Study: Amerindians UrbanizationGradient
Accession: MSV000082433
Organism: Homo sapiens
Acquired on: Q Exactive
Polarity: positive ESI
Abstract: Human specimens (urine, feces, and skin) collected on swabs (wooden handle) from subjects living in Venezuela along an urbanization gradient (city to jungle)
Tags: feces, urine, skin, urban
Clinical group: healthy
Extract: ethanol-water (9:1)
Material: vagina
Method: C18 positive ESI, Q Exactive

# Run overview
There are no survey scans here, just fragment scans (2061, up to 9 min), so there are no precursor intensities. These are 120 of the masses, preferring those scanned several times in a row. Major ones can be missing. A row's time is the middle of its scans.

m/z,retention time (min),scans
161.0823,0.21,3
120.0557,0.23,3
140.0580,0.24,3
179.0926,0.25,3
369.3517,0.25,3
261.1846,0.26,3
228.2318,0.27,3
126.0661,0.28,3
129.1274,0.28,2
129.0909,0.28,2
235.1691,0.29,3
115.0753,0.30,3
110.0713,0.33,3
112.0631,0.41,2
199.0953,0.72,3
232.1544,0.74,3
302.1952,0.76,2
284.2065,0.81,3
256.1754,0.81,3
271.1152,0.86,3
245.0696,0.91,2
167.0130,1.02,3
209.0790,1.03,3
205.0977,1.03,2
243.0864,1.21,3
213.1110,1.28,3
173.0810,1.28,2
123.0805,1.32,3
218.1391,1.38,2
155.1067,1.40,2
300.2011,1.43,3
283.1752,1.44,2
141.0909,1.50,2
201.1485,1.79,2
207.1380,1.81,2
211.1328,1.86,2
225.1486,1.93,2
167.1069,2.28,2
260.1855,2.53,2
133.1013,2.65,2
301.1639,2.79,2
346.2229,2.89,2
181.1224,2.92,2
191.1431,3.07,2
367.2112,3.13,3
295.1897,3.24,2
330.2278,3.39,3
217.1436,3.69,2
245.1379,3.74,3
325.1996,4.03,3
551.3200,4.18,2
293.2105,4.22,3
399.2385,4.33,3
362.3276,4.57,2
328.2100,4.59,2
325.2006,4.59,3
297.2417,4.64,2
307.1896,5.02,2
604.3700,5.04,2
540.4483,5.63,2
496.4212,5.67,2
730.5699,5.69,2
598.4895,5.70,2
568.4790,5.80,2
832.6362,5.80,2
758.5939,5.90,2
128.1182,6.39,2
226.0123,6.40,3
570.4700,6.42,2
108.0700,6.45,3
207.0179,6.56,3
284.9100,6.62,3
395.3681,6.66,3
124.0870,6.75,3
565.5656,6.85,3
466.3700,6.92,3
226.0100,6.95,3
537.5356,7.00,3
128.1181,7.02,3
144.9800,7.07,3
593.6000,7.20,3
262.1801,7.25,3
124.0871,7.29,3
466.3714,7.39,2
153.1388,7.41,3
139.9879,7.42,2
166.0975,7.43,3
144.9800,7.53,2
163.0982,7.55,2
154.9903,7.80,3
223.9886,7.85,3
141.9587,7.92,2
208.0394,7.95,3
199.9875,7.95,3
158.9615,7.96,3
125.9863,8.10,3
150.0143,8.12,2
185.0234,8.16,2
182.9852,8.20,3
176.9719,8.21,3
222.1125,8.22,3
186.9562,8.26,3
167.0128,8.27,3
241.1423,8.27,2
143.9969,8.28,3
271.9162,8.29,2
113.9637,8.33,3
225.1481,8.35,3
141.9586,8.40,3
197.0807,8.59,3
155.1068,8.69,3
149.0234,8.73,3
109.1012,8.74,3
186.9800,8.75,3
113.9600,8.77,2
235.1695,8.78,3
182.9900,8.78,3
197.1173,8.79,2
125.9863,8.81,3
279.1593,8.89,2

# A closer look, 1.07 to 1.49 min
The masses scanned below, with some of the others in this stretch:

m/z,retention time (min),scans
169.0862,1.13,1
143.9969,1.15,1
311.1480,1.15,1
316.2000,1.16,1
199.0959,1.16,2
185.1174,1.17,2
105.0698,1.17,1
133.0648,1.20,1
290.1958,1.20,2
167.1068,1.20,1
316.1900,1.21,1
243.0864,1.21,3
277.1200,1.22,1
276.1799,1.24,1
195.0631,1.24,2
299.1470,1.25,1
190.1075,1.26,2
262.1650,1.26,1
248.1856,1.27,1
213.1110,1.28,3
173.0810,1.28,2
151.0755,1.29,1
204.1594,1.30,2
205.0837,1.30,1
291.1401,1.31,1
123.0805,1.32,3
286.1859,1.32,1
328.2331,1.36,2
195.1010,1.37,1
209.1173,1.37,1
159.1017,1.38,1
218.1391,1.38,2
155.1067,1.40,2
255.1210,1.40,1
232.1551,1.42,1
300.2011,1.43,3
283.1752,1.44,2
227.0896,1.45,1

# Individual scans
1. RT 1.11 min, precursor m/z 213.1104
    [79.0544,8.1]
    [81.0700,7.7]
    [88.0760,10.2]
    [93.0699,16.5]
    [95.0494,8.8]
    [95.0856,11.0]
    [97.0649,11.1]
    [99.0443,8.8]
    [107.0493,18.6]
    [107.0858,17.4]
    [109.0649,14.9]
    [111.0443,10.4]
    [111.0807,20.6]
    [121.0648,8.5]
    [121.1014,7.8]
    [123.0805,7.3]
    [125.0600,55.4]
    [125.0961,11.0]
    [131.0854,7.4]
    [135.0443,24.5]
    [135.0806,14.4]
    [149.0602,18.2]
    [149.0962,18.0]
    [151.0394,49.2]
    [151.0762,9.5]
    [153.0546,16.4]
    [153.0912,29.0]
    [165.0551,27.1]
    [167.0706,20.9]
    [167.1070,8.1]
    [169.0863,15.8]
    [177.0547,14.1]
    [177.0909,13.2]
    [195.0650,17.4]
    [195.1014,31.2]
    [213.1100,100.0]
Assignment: Best ion formula, uncertain: C9H18NaO4+. The call may need more than this one scan.

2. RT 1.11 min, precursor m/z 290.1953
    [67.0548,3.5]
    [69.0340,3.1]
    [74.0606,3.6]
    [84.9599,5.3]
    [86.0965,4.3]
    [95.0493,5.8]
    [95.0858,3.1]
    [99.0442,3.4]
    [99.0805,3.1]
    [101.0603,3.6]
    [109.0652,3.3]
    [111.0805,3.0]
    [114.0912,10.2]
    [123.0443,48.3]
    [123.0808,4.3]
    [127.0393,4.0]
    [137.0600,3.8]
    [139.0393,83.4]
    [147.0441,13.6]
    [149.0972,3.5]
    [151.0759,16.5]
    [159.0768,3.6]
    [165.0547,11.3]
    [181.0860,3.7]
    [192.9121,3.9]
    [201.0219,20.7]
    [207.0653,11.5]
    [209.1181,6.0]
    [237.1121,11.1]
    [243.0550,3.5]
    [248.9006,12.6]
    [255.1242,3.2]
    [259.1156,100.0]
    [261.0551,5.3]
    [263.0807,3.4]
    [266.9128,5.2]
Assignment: No confident formula. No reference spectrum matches.

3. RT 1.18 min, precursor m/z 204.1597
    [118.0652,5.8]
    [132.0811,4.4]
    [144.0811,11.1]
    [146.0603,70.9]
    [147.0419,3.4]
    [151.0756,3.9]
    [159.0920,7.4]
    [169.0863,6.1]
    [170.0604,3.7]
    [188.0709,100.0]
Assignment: Composition C10H22NO3+; not identified further. A better scan would help confirm this. Some main peaks are unassigned, so the spectrum may be mixed.

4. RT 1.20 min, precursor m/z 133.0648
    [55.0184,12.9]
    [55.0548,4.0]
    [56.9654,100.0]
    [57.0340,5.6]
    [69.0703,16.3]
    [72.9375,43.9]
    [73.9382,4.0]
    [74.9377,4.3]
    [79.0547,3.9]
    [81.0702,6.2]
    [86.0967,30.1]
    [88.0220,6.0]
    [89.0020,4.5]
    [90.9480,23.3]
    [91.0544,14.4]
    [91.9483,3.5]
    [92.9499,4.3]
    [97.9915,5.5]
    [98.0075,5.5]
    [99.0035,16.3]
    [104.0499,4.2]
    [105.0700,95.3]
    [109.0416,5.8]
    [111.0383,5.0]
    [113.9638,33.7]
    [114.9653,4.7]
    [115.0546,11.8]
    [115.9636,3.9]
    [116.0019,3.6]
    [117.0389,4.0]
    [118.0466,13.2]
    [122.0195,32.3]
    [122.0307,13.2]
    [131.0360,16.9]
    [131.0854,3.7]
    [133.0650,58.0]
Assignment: Mass differences fit H2O to 115.0546, CO to 105.0700, C2H2O to 91.0544, C6H6 to 55.0184. Low-mass fragments fit 115.0546 C9H7+, 105.0700 C8H9+, 91.0544 C7H7+, 86.0967 C5H12N+, 69.0703 C5H9+, 57.0340 C3H5O+, 55.0184 C3H3O+. Possible markers: 86.0967 (leucine or isoleucine immonium). No confident formula. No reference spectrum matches.

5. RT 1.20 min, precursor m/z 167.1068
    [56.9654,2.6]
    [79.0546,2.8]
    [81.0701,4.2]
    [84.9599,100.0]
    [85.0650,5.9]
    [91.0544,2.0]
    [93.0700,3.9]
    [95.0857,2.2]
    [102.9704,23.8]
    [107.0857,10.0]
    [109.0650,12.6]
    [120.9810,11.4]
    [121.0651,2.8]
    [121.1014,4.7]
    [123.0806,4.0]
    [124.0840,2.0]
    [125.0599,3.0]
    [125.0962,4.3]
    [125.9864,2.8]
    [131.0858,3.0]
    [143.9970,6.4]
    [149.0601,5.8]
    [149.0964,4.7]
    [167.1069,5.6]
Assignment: Ion C10H15O2+, likely [M+H]+ of C10H14O2; structure open. Some main peaks are unassigned, so the spectrum may be mixed.

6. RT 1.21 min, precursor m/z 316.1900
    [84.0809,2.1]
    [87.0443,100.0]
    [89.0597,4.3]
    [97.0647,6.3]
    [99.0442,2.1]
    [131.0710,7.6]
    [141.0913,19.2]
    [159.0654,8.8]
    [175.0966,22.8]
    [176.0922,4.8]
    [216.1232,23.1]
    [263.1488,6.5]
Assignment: Low-mass fragments fit 141.0913 C8H13O2+, 131.0710 C6H11O3+, 97.0647 C6H9O+, 87.0443 C4H7O2+. Ranked ion formulas (unconfirmed): C19H26NO3+, score 0.13. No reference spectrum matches.

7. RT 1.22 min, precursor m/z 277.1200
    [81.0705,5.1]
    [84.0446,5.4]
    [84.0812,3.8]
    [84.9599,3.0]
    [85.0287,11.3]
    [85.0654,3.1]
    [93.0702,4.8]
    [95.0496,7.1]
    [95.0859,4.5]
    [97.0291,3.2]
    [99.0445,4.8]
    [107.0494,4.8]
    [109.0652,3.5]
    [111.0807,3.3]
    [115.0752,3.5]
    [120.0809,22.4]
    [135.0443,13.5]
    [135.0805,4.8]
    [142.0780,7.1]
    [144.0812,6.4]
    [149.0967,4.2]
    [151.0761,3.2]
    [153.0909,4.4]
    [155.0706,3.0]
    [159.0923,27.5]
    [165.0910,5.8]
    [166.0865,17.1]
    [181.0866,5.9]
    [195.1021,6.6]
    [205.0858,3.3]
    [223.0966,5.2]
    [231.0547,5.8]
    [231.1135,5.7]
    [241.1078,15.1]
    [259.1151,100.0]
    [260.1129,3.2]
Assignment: Low-mass fragments fit 159.0923 C10H11N2+, 144.0812 C10H10N+, 120.0809 C8H10N+, 95.0496 C6H7O+, 85.0287 C4H5O2+, 84.0446 C4H6NO+, 81.0705 C6H9+. Possible markers: 159.0923 (tryptophan immonium), 120.0809 (phenylalanine immonium). No confident formula. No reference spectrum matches.

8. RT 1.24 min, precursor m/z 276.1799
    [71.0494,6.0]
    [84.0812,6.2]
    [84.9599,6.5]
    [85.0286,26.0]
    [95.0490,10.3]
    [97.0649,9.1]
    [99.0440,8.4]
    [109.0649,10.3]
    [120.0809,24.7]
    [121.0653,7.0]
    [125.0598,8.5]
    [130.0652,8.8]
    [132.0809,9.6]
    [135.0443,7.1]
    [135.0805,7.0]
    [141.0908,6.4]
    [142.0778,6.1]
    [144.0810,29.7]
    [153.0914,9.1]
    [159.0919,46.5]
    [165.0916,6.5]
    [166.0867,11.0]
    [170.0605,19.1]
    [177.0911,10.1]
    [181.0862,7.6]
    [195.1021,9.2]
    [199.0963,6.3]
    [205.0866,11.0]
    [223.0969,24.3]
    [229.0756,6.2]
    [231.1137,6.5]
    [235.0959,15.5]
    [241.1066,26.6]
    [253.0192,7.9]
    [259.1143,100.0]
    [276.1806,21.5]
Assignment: Best ion formula, uncertain: C13H26NO5+. A better scan would help confirm this. Some main peaks are unassigned, so the spectrum may be mixed.

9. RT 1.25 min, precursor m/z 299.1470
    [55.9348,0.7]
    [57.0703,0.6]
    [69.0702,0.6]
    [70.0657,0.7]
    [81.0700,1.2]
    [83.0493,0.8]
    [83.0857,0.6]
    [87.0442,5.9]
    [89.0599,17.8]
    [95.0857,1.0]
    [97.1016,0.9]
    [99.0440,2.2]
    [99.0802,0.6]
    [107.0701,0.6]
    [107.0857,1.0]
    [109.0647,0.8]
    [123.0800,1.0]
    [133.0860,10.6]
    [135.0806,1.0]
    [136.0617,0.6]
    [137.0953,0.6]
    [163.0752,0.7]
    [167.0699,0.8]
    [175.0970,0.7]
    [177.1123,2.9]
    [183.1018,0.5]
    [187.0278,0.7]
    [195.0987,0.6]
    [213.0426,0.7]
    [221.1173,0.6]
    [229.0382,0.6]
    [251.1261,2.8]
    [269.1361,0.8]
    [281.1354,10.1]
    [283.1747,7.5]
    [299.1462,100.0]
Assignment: Ion C13H24NaO6+, likely [M+Na]+ of C13H24O6; structure open. Estimated probability 0.90.
Annotated peaks:
81.0700 C6H9+
83.0493 C5H7O+
87.0442 C4H7O2+
89.0599 C4H9O2+
95.0857 C7H11+
97.1016 C7H13+
99.0440 C5H7O2+
107.0857 C8H11+
109.0647 C7H9O+
133.0860 C6H13O3+
175.0970 C8H15O4+
177.1123 C8H17O4+
251.1261 C12H20NaO4+ loss of CH4O2
269.1361 C12H22NaO5+ loss of CH2O
281.1354 C13H22NaO5+ loss of H2O
299.1462 precursor

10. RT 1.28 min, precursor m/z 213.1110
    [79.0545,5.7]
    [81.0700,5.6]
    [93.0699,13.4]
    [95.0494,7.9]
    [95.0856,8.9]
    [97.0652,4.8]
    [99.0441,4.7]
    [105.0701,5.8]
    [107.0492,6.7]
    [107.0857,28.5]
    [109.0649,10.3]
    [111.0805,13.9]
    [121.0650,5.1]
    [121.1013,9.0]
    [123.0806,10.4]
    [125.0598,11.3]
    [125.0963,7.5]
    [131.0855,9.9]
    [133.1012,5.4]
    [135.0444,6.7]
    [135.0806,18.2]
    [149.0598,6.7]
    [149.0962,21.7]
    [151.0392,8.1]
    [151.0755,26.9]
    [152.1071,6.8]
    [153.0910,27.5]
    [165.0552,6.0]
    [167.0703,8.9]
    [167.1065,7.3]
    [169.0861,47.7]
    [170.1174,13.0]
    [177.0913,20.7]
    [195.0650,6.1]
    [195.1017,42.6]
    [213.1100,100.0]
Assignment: Mass differences fit H2O to 195.1017, C2H6O to 167.0703, C2H4O2 to 153.0910, CH2O2 + H2O to 149.0962. Low-mass fragments fit 152.1071 C9H14NO+, 149.0962 C10H13O+, 133.1012 C10H13+, 125.0598 C7H9O2+, 121.0650 C8H9O+, 111.0805 C7H11O+, 109.0649 C7H9O+, 107.0857 C8H11+, 107.0492 C7H7O+, 105.0701 C8H9+, 99.0441 C5H7O2+, 97.0652 C6H9O+, 95.0856 C7H11+, 95.0494 C6H7O+, 93.0699 C7H9+, 81.0700 C6H9+, 79.0545 C6H7+. No confident formula. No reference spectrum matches.

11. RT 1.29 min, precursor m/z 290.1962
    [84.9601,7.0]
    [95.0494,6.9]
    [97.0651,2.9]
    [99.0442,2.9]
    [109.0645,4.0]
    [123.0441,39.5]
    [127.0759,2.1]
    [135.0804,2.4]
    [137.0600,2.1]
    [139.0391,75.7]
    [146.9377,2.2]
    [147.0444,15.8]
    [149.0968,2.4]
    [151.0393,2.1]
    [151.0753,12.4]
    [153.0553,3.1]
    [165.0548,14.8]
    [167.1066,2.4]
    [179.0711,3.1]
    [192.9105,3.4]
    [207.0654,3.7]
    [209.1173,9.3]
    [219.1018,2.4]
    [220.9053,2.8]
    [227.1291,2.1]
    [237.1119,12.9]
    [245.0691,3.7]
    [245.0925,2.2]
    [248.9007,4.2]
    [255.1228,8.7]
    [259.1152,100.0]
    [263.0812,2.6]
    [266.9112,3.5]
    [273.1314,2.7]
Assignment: No confident formula. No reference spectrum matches.

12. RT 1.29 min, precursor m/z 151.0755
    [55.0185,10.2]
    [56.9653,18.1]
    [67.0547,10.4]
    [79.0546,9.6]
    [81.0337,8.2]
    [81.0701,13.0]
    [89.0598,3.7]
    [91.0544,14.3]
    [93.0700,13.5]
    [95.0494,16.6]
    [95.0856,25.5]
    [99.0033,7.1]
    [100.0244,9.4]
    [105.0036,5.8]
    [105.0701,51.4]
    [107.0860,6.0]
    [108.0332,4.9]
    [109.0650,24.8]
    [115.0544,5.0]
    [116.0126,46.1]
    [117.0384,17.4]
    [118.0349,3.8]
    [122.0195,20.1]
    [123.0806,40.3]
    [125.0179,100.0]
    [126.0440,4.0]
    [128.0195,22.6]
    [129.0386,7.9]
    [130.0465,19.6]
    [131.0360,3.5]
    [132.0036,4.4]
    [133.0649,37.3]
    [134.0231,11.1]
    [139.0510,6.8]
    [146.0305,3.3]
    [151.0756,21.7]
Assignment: Composition C9H11O2+; not identified further. Estimated probability 0.99.
Annotated peaks:
55.0185 C3H3O+ loss of C6H8O
67.0547 C5H7+ loss of C4H4O2
79.0546 C6H7+ loss of C3H4O2
81.0337 C5H5O+ loss of C4H6O
81.0701 C6H9+ loss of C3H2O2
91.0544 C7H7+ loss of C2H4O2
93.0700 C7H9+ loss of C2H2O2
95.0494 C6H7O+ loss of C3H4O
95.0856 C7H11+ loss of C2O2
105.0701 C8H9+ loss of CH2O2
107.0860 C8H11+ loss of CO2
109.0650 C7H9O+ loss of C2H2O
115.0544 C9H7+ loss of 2 H2O
133.0649 C9H9O+ loss of H2O
151.0756 precursor

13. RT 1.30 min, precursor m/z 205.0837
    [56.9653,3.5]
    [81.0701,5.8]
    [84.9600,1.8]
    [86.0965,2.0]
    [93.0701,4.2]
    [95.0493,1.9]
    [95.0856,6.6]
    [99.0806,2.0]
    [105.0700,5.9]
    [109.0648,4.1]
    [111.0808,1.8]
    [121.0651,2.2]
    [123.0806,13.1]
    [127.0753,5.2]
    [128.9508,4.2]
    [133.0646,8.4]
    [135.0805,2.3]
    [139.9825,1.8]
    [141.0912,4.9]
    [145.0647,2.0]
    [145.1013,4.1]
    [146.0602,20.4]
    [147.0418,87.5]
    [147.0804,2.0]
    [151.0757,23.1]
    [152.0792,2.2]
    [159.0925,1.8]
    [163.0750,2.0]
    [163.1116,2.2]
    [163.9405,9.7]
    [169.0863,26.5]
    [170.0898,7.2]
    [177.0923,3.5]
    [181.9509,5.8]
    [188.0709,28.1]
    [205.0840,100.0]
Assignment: Best ion formula, uncertain: C10H14NaO3+. Estimated probability 0.77.
Annotated peaks:
81.0701 C6H9+
93.0701 C7H9+
95.0856 C7H11+
105.0700 C8H9+
109.0648 C7H9O+ loss of C3H5NaO2
127.0753 C7H11O2+ loss of C3H3NaO
133.0646 C9H9O+
141.0912 C8H13O2+ loss of C2HNaO
147.0418 C7H8NaO2+ loss of C3H6O
151.0757 C9H11O2+ loss of CH3NaO
169.0863 C9H13O3+ loss of CHNa
205.0840 precursor

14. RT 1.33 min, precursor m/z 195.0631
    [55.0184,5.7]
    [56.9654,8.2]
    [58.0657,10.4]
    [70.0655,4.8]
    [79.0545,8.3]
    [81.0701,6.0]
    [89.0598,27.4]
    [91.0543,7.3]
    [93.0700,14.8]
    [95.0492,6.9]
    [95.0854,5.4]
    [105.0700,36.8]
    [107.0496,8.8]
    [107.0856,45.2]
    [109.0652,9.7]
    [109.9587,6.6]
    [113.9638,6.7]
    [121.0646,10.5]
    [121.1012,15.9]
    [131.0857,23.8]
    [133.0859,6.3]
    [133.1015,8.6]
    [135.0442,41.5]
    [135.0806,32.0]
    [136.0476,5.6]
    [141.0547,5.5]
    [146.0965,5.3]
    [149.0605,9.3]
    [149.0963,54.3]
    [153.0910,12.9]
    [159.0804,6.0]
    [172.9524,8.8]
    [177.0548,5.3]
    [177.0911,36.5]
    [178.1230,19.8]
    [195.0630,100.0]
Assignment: Best ion formula, uncertain: C8H12NaO4+. A better scan would help confirm this.

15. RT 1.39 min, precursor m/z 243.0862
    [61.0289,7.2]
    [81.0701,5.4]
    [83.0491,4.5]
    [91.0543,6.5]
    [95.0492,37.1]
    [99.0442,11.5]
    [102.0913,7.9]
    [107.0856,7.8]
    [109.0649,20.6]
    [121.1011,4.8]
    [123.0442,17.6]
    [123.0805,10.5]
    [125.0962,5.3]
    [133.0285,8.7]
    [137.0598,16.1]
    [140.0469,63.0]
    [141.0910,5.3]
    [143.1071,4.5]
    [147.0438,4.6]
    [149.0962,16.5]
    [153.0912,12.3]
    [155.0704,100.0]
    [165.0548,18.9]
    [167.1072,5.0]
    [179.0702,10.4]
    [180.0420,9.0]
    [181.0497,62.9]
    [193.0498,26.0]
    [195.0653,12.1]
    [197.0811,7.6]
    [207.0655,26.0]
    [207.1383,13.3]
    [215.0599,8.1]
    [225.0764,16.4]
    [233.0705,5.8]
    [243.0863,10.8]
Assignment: Tentatively 2,3-dihydroxy-1-(4-hydroxy-3,5-dimethoxyphenyl)propan-1-one, COc1cc(C(=O)C(O)CO)cc(OC)c1O (C11H14O6, [M+H]+). Estimated probability 0.60.
Ranked candidates for C11H14O6 [M+H]+:
0.60 2,3-dihydroxy-1-(4-hydroxy-3,5-dimethoxyphenyl)propan-1-one, COc1cc(C(=O)C(O)CO)cc(OC)c1O
0.03 methyl 2-hydroxy-2-(4-hydroxy-3,5-dimethoxyphenyl)acetate, COC(=O)C(O)c1cc(OC)c(O)c(OC)c1
0.37 none of these
Annotated peaks:
61.0289 C2H5O2+
81.0701 C6H9+
83.0491 C5H7O+
91.0543 C7H7+
95.0492 C6H7O+
99.0442 C5H7O2+
107.0856 C8H11+
109.0649 C7H9O+
123.0442 C7H7O2+
133.0285 C8H5O2+
137.0598 C8H9O2+
140.0469 C7H8O3+•
141.0910 C8H13O2+
143.1071 C8H15O2+ loss of C3O4
147.0438 C9H7O2+
153.0912 C9H13O2+ loss of C2H2O4
155.0704 C8H11O3+ loss of C3H4O3
165.0548 C9H9O3+ loss of C2H6O3
179.0702 C10H11O3+ loss of CH2O2 + H2O
181.0497 C9H9O4+ loss of C2H6O2
193.0498 C10H9O4+
195.0653 C10H11O4+ loss of CH4O2
197.0811 C10H13O4+ loss of CH2O2
207.0655 C11H11O4+ loss of 2 H2O
225.0764 C11H13O5+ loss of H2O
243.0863 precursor

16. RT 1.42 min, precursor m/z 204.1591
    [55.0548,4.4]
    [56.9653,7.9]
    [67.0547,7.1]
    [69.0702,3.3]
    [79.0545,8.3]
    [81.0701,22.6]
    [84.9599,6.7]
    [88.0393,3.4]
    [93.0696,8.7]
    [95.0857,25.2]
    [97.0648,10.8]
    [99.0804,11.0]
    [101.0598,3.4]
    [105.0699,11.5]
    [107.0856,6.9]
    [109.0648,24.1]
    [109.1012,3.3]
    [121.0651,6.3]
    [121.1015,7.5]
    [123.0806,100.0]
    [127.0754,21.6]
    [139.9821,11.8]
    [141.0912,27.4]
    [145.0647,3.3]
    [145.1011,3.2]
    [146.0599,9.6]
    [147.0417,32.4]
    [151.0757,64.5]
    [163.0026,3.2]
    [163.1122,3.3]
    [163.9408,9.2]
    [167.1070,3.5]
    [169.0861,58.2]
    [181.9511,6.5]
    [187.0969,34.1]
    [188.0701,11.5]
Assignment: Ion C10H22NO3+, likely [M+NH4]+ of C10H18O3; structure open. Estimated probability 0.86.
Annotated peaks:
55.0548 C4H7+
67.0547 C5H7+
79.0545 C6H7+
81.0701 C6H9+
93.0696 C7H9+
95.0857 C7H11+
97.0648 C6H9O+
99.0804 C6H11O+
105.0699 C8H9+
107.0856 C8H11+
109.0648 C7H9O+
127.0754 C7H11O2+
141.0912 C8H13O2+

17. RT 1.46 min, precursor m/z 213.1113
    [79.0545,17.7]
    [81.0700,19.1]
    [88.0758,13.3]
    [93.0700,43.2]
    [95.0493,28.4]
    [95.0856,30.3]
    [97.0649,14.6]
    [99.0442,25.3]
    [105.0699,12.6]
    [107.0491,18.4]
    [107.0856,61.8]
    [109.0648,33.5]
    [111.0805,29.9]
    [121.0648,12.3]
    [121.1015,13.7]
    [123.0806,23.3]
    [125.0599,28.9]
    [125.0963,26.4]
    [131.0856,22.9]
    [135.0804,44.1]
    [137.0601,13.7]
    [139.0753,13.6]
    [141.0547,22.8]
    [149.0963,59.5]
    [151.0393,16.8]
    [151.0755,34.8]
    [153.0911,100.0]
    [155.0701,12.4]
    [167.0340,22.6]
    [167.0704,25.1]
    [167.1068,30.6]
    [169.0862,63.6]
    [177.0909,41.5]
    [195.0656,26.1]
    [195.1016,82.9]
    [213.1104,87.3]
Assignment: Mass differences fit H2O to 195.1016, 2 H2O to 177.0909, C2H4O2 to 153.0911, CH2O2 + H2O to 149.0963. Low-mass fragments fit 149.0963 C10H13O+, 141.0547 C7H9O3+, 125.0599 C7H9O2+, 121.0648 C8H9O+, 111.0805 C7H11O+, 109.0648 C7H9O+, 107.0856 C8H11+, 105.0699 C8H9+, 99.0442 C5H7O2+, 97.0649 C6H9O+, 95.0856 C7H11+, 95.0493 C6H7O+, 93.0700 C7H9+, 88.0758 C4H10NO+, 81.0700 C6H9+, 79.0545 C6H7+. No confident formula. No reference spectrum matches.

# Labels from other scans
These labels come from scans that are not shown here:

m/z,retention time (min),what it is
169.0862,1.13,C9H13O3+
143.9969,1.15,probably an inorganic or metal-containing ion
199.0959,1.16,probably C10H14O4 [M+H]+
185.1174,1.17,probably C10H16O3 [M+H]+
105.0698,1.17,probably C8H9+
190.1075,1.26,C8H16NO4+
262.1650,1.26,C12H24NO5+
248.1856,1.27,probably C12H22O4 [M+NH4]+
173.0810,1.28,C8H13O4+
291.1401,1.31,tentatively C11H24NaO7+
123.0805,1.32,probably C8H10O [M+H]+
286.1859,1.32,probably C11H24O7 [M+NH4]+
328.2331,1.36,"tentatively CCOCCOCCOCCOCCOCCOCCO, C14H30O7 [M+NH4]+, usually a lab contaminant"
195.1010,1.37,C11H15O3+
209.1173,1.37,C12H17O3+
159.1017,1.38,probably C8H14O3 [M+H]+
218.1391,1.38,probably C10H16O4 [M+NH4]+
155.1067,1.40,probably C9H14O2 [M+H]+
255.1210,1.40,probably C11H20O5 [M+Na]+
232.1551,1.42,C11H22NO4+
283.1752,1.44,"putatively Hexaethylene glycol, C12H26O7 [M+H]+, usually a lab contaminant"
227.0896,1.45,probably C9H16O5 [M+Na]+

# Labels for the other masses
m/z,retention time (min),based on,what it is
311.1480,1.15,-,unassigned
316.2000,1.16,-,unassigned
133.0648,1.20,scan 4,unassigned
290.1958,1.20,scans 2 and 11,unassigned
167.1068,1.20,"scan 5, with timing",probably [M+H-H2O]+ of the molecule that gives 185.1174 (C10H16O3)
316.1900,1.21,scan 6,unassigned
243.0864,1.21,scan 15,"tentatively 2,3-dihydroxy-1-(4-hydroxy-3,5-dimethoxyphenyl)propan-1-one, C11H14O6 [M+H]+"
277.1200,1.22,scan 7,unassigned
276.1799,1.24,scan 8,tentatively C13H26NO5+ (the spectrum may be mixed)
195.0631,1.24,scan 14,tentatively C8H12NaO4+
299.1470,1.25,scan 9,probably C13H24O6 [M+Na]+
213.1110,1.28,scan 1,tentatively C9H18NaO4+
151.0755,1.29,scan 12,C9H11O2+
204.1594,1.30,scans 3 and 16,probably C10H18O3 [M+NH4]+
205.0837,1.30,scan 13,tentatively C10H14NaO3+
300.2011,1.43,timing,"probably [M+NH4]+ of the molecule that gives 283.1752 (putatively Hexaethylene glycol), usually a lab contaminant"

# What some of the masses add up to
- At 1.17 min, 2 masses probably come from one molecule, C10H16O3: 185.1174 [M+H]+ and 167.1068 [M+H-H2O]+.
- At 1.44 min, 2 masses probably come from one molecule, putatively Hexaethylene glycol (C12H26O7), usually a lab contaminant: 283.1752 [M+H]+ and 300.2011 [M+NH4]+.